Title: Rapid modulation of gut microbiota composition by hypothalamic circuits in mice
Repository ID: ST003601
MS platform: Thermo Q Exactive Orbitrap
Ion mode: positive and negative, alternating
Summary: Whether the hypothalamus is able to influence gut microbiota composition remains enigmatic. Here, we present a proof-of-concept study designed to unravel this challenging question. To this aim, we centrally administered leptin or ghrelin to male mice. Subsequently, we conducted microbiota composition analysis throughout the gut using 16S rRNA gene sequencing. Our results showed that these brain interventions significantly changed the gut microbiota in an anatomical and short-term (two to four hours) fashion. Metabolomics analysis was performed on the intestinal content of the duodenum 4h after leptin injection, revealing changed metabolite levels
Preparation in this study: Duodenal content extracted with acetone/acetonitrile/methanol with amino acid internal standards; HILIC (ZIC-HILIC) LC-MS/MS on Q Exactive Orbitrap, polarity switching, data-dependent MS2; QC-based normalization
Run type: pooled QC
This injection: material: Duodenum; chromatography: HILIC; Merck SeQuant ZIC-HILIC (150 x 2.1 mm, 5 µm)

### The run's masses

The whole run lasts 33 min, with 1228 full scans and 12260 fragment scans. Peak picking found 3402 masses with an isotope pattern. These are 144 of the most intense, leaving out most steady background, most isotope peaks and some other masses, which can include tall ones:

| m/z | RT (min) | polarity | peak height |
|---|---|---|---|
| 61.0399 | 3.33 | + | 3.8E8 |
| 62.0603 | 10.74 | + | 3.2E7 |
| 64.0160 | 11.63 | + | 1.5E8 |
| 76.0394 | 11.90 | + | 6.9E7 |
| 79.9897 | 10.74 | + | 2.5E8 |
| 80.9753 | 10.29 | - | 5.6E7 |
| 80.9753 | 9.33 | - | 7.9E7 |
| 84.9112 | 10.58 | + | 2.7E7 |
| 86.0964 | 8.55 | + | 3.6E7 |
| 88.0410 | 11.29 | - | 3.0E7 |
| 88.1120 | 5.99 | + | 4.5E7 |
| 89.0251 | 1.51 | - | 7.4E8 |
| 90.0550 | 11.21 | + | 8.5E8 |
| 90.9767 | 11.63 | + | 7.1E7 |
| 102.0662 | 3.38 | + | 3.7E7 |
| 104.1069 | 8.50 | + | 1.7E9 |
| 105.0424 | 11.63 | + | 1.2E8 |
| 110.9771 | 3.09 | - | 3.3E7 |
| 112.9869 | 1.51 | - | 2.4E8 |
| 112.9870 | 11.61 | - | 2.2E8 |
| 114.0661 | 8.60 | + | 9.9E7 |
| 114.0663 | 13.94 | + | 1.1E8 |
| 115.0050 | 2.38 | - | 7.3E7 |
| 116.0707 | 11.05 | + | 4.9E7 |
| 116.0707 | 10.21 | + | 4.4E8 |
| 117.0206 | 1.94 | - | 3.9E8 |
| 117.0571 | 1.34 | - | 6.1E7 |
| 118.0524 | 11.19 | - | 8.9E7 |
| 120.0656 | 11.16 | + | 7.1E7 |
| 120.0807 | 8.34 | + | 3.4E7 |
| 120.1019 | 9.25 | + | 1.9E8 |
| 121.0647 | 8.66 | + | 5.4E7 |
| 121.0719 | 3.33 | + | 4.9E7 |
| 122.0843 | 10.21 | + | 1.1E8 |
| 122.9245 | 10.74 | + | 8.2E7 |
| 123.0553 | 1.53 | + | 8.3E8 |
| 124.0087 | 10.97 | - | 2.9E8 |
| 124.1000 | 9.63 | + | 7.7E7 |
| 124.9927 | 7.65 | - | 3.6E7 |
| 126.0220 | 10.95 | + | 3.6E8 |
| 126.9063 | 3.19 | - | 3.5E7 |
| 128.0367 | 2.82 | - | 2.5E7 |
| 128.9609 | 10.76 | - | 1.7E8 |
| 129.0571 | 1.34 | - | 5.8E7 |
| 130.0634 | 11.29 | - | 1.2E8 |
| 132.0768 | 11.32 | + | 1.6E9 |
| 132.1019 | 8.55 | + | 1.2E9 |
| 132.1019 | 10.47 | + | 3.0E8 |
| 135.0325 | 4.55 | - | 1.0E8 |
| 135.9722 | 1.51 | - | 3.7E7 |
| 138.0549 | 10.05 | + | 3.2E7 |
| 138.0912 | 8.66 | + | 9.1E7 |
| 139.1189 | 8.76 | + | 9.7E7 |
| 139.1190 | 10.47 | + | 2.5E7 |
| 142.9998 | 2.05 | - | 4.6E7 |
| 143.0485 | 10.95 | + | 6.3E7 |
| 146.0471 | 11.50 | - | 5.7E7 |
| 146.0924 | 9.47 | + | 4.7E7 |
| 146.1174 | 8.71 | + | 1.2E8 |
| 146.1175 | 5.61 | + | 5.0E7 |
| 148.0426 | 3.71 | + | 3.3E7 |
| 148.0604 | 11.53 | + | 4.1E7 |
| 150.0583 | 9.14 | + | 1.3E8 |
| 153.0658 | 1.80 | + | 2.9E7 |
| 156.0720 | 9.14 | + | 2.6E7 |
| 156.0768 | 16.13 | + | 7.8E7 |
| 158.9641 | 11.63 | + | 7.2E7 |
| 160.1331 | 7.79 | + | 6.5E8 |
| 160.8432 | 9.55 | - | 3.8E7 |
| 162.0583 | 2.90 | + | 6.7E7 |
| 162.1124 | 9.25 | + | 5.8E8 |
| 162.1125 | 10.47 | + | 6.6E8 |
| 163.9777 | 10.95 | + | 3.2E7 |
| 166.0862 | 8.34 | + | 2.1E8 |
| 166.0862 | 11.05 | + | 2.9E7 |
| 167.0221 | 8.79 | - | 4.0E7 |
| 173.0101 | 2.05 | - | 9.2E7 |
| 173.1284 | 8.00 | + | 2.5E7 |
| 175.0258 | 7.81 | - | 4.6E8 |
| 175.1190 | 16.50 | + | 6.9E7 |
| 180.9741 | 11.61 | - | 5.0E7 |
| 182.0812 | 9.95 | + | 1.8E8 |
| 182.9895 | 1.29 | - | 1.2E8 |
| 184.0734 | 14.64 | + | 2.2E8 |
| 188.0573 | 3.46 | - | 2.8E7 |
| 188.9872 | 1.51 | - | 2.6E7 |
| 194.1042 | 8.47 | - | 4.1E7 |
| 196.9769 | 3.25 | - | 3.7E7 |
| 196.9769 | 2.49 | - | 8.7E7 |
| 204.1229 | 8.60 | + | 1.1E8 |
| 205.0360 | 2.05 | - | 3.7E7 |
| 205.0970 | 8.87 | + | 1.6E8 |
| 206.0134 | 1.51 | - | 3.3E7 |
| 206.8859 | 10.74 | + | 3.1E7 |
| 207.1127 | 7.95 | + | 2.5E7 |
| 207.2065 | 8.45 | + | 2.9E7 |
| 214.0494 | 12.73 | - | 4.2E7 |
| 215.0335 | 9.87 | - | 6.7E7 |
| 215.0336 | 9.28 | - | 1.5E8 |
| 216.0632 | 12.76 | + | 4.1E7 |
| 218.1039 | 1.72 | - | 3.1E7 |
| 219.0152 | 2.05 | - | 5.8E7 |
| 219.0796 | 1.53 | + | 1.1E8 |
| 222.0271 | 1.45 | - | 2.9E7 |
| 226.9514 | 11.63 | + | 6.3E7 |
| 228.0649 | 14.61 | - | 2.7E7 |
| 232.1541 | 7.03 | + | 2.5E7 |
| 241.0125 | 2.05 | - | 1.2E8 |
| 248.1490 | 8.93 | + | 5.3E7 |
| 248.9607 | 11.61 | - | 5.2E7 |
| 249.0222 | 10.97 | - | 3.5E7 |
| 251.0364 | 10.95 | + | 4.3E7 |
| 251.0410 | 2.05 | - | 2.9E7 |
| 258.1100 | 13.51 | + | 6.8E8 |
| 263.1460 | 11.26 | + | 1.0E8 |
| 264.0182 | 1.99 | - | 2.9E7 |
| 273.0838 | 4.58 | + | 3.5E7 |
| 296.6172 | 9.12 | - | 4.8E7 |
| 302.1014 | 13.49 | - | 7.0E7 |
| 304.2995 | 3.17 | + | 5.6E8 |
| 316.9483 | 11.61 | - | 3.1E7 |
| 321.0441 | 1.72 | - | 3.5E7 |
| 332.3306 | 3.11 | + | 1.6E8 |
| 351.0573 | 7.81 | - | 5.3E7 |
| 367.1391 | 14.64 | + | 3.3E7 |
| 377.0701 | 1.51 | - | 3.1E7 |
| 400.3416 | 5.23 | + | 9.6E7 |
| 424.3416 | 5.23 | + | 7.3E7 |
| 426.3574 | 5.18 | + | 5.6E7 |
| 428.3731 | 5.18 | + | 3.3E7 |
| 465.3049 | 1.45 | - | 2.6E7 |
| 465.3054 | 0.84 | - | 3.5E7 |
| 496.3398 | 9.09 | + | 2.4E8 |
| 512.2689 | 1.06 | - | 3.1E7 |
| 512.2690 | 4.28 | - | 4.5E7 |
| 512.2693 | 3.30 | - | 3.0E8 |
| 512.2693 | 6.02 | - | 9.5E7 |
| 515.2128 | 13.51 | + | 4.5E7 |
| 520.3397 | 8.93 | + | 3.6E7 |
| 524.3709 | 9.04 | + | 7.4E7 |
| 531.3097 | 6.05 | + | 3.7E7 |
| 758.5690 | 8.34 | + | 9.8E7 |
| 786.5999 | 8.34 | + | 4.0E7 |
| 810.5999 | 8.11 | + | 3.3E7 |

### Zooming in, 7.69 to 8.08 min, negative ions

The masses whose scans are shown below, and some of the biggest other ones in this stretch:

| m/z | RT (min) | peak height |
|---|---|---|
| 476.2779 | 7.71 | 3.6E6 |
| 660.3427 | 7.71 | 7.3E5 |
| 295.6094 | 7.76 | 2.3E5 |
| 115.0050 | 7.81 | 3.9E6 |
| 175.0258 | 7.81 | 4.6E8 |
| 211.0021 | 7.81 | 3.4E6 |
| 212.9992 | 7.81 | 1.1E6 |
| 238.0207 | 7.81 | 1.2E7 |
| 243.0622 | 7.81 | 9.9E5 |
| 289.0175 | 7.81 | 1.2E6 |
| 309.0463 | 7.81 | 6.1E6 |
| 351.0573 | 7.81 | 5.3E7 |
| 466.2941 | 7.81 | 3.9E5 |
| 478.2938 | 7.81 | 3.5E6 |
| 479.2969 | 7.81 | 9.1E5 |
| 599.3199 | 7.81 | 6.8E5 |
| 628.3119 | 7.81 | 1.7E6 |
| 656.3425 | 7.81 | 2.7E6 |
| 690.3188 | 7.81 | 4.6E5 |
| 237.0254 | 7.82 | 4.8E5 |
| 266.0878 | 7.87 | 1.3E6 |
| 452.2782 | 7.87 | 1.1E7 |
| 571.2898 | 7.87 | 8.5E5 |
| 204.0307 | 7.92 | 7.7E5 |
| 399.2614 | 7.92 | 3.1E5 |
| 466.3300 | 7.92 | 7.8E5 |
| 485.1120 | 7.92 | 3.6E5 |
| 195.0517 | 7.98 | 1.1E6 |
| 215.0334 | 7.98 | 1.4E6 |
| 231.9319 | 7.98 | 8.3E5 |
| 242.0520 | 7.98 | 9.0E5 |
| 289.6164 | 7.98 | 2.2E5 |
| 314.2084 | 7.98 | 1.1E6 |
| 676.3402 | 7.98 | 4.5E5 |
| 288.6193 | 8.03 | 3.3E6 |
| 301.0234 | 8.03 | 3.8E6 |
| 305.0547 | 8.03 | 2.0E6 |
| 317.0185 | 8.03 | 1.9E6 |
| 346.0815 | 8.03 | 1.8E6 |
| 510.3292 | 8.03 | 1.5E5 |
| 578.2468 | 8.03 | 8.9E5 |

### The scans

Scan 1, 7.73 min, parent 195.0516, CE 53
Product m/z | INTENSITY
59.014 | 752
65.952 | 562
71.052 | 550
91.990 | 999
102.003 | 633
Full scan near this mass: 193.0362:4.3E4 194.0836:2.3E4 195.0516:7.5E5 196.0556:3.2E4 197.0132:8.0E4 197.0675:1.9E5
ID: Best ion formula, uncertain: C6H11O7-. This scan alone may not settle the call.
Peak assignments: 59.014: C2H3O2-

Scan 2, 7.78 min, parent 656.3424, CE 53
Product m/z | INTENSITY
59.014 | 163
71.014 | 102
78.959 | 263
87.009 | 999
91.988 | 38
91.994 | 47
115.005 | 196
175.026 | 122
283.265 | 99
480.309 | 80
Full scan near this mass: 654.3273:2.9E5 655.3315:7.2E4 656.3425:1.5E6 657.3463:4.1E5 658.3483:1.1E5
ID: Low-mass fragments fit 71.014 C3H3O2-, 59.014 C2H3O2-.

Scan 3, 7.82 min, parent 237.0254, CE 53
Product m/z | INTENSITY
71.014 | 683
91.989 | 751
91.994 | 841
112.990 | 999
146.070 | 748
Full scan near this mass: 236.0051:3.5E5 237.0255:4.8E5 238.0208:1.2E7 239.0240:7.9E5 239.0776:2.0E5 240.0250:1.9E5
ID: Best ion formula, uncertain: C7H9O9-. This ion alone may not settle the call. Much of the strong signal is not assigned to this ion.

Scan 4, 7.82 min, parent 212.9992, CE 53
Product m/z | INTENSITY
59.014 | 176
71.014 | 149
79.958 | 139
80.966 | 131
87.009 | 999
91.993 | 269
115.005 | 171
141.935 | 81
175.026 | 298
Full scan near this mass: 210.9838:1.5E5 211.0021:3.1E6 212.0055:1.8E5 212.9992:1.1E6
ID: Low-mass fragments fit 71.014 C3H3O2-, 59.014 C2H3O2-.

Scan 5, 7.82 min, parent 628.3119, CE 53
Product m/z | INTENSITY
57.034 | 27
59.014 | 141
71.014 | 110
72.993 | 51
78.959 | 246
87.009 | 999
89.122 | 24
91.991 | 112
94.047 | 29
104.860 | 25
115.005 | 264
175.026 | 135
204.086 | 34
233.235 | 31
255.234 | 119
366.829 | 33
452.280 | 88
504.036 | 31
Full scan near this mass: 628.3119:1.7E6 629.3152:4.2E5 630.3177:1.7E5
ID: Low-mass fragments fit 72.993 C2HO3-, 71.014 C3H3O2-, 59.014 C2H3O2-.

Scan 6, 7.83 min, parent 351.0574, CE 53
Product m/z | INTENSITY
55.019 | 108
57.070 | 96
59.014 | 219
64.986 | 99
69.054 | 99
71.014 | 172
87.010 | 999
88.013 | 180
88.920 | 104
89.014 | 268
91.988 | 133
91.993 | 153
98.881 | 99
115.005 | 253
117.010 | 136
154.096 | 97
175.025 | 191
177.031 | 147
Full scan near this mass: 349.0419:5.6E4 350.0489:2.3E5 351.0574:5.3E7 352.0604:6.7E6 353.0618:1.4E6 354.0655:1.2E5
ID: Best ion formula, uncertain: C12H15O12-.
Chance of each structure for C6H8O6 [2M-H]-: Ascorbic acid, O=C1OC(C(O)CO)C(O)=C1O: 0.11; 2-oxopropanoyl 2,3-dihydroxypropanoate, CC(=O)C(=O)OC(=O)C(O)CO: 0.06; 5-dehydro-4-deoxy-glucuronic acid, O=CC(O)C(O)CC(=O)C(=O)O: 0.04; 4,5,6-trihydroxy-2,3-dioxohexanal, O=CC(=O)C(=O)C(O)C(O)CO (in silico): 0.03; something else: 0.76
Peak assignments: 55.019: C3H3O-; 59.014: C2H3O2-; 71.014: C3H3O2-; 87.010: C3H3O3-; 175.025: C6H7O6-

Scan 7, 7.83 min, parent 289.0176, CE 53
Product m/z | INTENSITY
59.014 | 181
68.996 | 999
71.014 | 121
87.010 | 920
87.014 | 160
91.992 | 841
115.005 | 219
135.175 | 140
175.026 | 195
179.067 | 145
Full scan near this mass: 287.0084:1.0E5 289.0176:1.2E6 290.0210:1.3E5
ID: [M+CF3COO]- of C6H8O6; probably Ascorbic acid, O=C1OC(C(O)CO)C(O)=C1O or a near isomer. This ion alone may not settle the call.
Peak assignments: 59.014: C2H3O2-; 68.996: CF3-; 71.014: C3H3O2-; 87.010: C3H3O3-

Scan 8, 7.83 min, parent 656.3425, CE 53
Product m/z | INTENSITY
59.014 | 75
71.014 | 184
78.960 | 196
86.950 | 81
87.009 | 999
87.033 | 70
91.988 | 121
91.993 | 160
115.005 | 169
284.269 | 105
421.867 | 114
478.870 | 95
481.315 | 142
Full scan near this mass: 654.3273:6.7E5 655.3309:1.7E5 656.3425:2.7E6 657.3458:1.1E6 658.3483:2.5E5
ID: Low-mass fragments fit 71.014 C3H3O2-, 59.014 C2H3O2-.

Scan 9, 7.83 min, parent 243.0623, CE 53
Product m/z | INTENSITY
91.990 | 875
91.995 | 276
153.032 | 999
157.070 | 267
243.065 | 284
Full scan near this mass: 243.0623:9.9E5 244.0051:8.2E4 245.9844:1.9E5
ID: Best ion formula, uncertain: C9H11N2O6-.

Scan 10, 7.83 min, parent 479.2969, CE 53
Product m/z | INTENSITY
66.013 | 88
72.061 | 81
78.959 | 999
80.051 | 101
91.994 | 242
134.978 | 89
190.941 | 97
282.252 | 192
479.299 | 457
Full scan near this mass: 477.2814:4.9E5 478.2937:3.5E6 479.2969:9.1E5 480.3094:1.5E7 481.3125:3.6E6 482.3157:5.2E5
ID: A weak lead: LPE 18:1, C23H46NO7P, [M-H]-. The selected precursor is its M+1 isotope peak.

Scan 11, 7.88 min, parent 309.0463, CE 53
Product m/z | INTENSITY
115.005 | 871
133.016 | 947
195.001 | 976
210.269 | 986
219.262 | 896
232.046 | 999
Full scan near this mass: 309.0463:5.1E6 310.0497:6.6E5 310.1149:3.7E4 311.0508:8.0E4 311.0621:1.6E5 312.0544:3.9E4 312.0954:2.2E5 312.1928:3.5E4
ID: Best ion formula, uncertain: C10H13O11-. This scan alone may not settle the call.

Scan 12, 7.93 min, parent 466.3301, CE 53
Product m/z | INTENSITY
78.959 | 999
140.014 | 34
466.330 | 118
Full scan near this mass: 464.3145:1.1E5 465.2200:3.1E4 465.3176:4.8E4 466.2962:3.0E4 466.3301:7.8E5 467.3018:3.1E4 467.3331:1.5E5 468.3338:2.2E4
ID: A weak lead: LPE O-18:0, C23H50NO6P, [M-H]-.
Peak assignments: 78.959: O3P-; 466.330: C23H49NO6P- precursor

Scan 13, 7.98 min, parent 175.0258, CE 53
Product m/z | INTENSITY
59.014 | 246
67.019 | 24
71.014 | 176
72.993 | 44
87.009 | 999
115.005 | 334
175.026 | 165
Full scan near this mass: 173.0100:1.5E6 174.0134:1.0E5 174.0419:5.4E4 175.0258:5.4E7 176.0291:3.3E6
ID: The ion is C6H7O6-.
Peak assignments: 59.014: C2H3O2-; 71.014: C3H3O2-; 72.993: C2HO3-; 87.009: C3H3O3- (loss of C3H4O3); 175.026: C6H7O6- precursor

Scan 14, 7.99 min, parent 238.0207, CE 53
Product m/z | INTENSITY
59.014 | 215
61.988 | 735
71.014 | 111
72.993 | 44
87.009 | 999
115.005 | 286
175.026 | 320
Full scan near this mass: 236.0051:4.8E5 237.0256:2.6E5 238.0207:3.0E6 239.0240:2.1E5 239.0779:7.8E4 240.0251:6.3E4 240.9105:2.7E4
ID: Comes out with scan 7, and together they fit one molecule, C6H8O6, as [M+CF3COO]- there and [M+NO3]- here. That would make the ion C6H8NO9-.
Peak assignments: 59.014: C2H3O2-; 71.014: C3H3O2-; 72.993: C2HO3-; 87.009: C3H3O3-

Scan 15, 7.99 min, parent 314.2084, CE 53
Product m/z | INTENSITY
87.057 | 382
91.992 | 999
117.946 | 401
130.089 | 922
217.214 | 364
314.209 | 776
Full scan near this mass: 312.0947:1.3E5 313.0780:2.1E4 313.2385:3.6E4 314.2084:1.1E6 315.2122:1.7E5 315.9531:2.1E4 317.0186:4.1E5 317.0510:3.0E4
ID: Best ion formula, uncertain: C15H28N3O4-. This scan alone may not settle the call. Much of the strong signal is not assigned to this ion.

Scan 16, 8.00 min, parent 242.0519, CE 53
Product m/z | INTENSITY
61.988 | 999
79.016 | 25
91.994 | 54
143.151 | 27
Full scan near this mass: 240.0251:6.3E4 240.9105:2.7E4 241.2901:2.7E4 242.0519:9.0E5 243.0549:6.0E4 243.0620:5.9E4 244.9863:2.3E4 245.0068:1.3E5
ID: Best ion formula, uncertain: C6H12NO9-. This scan alone may not settle the call.

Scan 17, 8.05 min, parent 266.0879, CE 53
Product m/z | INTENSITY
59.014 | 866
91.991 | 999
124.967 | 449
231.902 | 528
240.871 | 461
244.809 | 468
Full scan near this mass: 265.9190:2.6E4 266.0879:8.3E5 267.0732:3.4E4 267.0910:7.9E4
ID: The ion is C9H16NO8-. This scan alone may not settle the call. Much of the strong signal is not assigned to this ion.

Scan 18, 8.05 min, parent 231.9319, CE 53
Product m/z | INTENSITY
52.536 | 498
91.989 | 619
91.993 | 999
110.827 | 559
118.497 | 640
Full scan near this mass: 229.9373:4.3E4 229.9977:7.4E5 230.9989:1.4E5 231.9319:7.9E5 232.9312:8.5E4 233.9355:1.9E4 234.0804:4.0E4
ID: Likely inorganic or metal-containing ion. This scan alone may not settle the call.

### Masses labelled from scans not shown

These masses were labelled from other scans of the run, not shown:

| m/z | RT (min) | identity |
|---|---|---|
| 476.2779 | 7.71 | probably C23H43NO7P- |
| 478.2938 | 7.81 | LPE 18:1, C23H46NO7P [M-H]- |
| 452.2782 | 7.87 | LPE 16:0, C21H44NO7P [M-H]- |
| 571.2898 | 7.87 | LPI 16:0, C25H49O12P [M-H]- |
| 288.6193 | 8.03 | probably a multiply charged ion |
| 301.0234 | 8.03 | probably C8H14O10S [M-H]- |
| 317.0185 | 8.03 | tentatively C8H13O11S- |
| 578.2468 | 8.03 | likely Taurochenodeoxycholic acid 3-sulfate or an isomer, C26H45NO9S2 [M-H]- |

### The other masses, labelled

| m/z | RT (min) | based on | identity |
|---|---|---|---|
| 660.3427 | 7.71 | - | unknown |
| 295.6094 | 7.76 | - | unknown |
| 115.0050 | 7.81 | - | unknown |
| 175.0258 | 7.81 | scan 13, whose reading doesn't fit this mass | unknown |
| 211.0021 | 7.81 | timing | probably [M+Cl]- of the molecule that gives 289.0175 (likely Ascorbic acid or an isomer) |
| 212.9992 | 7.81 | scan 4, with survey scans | probably an isotope peak of 211.0021 |
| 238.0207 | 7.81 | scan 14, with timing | probably [M+NO3]- of the molecule that gives 289.0175 (likely Ascorbic acid or an isomer) |
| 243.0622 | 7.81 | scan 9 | tentatively C9H11N2O6- |
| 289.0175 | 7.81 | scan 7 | likely Ascorbic acid or an isomer, C6H8O6 [M+CF3COO]- |
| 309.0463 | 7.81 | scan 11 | tentatively C10H13O11- |
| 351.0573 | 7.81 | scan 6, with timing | probably [2M-H]- of the molecule that gives 289.0175 (likely Ascorbic acid or an isomer) |
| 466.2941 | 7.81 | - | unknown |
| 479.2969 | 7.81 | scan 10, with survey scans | probably an isotope peak of 478.2938 |
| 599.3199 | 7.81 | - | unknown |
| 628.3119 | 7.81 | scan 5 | unknown |
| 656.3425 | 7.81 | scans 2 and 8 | unknown |
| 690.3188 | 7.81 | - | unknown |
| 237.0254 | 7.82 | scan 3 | tentatively C7H9O9- (the spectrum may be mixed) |
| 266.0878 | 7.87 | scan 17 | probably C9H16NO8- (the spectrum may be mixed) |
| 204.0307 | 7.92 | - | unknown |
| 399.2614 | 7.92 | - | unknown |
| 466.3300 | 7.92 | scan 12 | tentatively LPE O-18:0, C23H50NO6P [M-H]- |
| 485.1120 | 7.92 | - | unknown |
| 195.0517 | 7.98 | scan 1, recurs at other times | tentatively C6H11O7- (perhaps background, or a peak's tail) |
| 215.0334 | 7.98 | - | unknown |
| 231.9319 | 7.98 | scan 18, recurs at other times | probably an inorganic or metal-containing ion (perhaps background, or a peak's tail) |
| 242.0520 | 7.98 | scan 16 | tentatively C6H12NO9- |
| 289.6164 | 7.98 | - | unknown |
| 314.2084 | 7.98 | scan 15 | tentatively C15H28N3O4- (the spectrum may be mixed) |
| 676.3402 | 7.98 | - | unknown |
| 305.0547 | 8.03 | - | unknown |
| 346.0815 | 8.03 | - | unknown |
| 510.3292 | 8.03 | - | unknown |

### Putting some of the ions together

- At 7.81 min, 4 masses probably come from one molecule, likely Ascorbic acid or an isomer (C6H8O6): 289.0175 [M+CF3COO]-, 211.0021 [M+Cl]-, 238.0207 [M+NO3]- and 351.0573 [2M-H]-.